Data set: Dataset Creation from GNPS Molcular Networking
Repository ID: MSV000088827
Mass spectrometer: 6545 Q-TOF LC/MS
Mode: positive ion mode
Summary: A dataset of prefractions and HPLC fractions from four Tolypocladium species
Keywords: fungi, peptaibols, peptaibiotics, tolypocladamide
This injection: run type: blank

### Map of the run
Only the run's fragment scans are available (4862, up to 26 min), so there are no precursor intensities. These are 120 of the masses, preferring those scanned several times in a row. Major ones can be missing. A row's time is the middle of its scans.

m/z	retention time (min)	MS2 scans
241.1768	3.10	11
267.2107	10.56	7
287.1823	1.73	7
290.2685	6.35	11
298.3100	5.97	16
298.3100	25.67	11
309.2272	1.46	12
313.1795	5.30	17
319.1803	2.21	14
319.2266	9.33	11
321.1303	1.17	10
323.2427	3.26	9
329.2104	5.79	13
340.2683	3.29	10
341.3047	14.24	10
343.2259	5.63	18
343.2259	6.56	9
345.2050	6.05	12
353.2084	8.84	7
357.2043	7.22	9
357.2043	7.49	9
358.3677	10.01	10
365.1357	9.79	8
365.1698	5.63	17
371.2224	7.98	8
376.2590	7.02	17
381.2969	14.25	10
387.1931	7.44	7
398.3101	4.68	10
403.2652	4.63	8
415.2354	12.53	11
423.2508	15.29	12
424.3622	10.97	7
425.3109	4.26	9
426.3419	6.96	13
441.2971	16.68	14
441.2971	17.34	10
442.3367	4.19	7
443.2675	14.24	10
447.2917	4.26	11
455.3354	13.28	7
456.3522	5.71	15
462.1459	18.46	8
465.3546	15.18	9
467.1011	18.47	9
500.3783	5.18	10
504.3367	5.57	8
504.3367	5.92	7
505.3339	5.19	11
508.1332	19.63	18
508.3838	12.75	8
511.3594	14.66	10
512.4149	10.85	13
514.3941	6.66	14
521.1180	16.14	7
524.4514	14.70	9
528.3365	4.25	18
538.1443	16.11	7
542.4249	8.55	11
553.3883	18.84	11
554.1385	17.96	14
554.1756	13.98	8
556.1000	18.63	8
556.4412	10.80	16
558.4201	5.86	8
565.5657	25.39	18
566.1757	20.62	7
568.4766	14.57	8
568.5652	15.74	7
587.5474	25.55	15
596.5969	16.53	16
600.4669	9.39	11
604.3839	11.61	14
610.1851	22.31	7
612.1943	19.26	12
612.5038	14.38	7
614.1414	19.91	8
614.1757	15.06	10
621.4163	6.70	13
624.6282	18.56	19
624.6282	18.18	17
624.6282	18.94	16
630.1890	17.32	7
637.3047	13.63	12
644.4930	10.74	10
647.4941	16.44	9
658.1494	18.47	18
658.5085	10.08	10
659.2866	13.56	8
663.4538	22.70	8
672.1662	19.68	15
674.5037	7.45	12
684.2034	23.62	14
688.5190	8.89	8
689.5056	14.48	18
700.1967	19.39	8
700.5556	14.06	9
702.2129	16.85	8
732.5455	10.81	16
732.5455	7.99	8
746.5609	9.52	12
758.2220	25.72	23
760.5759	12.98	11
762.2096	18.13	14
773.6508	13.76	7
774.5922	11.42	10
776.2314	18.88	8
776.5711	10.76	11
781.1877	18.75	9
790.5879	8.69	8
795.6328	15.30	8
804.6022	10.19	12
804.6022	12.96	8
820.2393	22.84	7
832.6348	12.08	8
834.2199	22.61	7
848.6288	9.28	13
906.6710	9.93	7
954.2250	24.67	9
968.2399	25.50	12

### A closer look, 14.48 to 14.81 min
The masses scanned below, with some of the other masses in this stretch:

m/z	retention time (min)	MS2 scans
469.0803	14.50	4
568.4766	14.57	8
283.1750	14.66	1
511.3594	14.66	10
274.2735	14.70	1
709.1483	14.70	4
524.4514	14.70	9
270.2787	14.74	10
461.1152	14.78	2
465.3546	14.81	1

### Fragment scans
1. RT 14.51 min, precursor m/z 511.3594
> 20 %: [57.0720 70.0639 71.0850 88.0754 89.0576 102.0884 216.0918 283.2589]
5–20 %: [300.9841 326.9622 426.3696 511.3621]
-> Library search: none. Formula: undetermined. Fragments with one fitting formula: 88.0754 C4H10NO+, 71.0850 C5H11+.

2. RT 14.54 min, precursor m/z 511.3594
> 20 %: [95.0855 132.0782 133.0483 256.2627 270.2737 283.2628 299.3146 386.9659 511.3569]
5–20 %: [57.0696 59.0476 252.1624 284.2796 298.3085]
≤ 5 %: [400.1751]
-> Ion formula probably C27H52NaO7+. This ion alone may not settle the call.

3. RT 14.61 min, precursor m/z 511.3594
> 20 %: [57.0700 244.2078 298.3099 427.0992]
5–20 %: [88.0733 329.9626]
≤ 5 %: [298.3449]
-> Ion formula probably C27H52NaO7+. This ion alone may not settle the call.

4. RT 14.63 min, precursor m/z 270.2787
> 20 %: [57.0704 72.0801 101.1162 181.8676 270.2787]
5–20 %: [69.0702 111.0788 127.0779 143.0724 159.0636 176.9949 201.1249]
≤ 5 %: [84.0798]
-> Ion formula probably C17H36NO+.
Candidates for C17H35NO [M+H]+, with the chance of each: Capsi-amide, CC(=O)NCCCCCCCCCCCCC(C)C: 0.38; not listed: 0.62
Peak assignments: 270.2787 = C17H36NO+ (precursor); 84.0798 = C5H10N+ (C12H26O lost); 72.0801 = C4H10N+ (C13H26O lost); 69.0702 = C5H9+; 57.0704 = C4H9+

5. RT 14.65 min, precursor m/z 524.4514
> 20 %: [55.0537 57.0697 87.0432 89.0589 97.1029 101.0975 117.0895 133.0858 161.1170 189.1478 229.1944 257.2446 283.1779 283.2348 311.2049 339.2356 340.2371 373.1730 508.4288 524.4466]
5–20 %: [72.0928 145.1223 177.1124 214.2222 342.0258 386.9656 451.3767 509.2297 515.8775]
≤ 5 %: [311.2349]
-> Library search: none. Formula: undetermined. Fragments with one fitting formula: 89.0589 C4H9O2+, 87.0432 C4H7O2+, 57.0697 C4H9+, 55.0537 C4H7+. Often a marker: 89.0589 (polyethylene glycol unit); isomers are possible.

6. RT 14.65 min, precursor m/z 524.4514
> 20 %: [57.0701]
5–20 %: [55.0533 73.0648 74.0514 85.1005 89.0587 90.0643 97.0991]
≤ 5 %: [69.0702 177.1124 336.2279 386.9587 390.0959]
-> Ion C28H62NO7+, likely [M+NH4]+ of C28H58O7; structure open.
Candidates for C28H58O7 [M+NH4]+, with the chance of each: CCCCCCCCCCCCOCCOCCOCCOCCOCCOCCOCCCC: 0.52; CCCCCCCCCCCCCCCCOCCOCCOCCOCCOCCOCCO: 0.04; not listed: 0.44
Peak assignments: 85.1005 = C6H13+; 73.0648 = C4H9O+; 69.0702 = C5H9+; 57.0701 = C4H9+; 55.0533 = C4H7+

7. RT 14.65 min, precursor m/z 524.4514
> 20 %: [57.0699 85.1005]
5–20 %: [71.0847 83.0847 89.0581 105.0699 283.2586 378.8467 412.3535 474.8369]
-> Ion formula probably C28H62NO7+.
Candidates for C28H58O7 [M+NH4]+, with the chance of each: CCCCCCCCCCCCOCCOCCOCCOCCOCCOCCOCCCC: 0.52; CCCCCCCCCCCCCCCCOCCOCCOCCOCCOCCOCCO: 0.04; not listed: 0.44
Peak assignments: 105.0699 = C8H9+; 85.1005 = C6H13+; 83.0847 = C6H11+; 71.0847 = C5H11+; 57.0699 = C4H9+

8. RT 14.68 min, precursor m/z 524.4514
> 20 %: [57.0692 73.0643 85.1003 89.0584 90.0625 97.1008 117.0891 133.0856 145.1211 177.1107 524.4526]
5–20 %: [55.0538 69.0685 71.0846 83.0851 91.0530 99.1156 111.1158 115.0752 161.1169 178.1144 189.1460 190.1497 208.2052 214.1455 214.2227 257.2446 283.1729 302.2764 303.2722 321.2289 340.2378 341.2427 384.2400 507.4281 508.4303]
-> Ion C28H62NO7+, likely [M+NH4]+ of C28H58O7; structure open.

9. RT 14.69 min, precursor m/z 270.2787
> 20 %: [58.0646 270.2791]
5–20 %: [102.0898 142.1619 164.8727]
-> Ion formula probably C17H36NO+.

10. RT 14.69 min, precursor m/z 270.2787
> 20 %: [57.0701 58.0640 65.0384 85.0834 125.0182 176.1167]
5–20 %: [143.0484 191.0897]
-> Composition C17H36NO+; not identified further.

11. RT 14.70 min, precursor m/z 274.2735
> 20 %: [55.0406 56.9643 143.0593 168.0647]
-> Ion formula probably C16H36NO2+. Some main peaks are unassigned, so the spectrum may be mixed.

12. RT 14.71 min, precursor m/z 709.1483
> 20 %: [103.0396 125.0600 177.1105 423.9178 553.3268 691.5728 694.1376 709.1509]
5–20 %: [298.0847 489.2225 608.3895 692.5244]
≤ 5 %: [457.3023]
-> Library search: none. Formula: undetermined. Fragments with one fitting formula: 125.0600 C7H9O2+, 103.0396 C4H7O3+.

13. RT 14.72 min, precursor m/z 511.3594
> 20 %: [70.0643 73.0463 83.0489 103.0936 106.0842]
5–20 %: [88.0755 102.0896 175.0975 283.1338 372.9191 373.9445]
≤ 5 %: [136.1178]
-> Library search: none. Formula: undetermined. Fragments with one fitting formula: 88.0755 C4H10NO+, 70.0643 C4H8N+. Often a marker: 70.0643 (proline immonium); isomers are possible.

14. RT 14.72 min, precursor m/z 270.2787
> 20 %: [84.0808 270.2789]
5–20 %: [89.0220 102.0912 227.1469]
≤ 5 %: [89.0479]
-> Ion C17H36NO+, likely [M+H]+ of C17H35NO; structure open.
Peak assignments: 270.2789 = C17H36NO+ (precursor); 102.0912 = C5H12NO+ (C12H24 lost); 84.0808 = C5H10N+ (C12H26O lost)

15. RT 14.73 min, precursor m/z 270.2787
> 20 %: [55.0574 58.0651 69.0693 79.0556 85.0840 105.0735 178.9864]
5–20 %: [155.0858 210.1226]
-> Composition C17H36NO+; not identified further. A better scan would help confirm this.

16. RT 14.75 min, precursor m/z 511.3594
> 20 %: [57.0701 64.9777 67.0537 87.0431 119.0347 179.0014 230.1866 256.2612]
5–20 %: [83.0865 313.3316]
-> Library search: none. Formula: undetermined. Fragments with one fitting formula: 87.0431 C4H7O2+, 67.0537 C5H7+, 57.0701 C4H9+.

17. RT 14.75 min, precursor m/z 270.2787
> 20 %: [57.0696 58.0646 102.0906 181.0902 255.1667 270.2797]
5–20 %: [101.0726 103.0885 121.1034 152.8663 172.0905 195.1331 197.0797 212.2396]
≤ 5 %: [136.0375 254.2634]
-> Ion formula probably C17H36NO+.

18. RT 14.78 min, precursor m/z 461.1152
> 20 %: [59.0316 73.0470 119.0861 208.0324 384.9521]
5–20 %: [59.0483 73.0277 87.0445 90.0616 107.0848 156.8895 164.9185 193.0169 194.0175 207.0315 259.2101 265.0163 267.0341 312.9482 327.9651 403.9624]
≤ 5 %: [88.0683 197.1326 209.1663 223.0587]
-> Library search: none. Formula: undetermined. Fragments with one fitting formula: 119.0861 C9H11+, 107.0848 C8H11+, 87.0445 C4H7O2+, 73.0277 C3H5O2+, 59.0483 C3H7O+.

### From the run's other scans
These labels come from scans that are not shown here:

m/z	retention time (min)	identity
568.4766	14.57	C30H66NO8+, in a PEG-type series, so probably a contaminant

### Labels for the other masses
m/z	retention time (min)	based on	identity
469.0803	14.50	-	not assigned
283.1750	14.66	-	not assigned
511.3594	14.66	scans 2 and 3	tentatively C27H52NaO7+
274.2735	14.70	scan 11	tentatively C16H36NO2+ (the spectrum may be mixed)
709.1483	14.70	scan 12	not assigned
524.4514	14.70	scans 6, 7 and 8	probably C28H58O7 [M+NH4]+, in a PEG-type series, so probably a contaminant
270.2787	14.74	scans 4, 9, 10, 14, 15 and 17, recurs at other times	probably C17H35NO [M+H]+ (perhaps background, or a peak's tail)
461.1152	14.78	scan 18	not assigned
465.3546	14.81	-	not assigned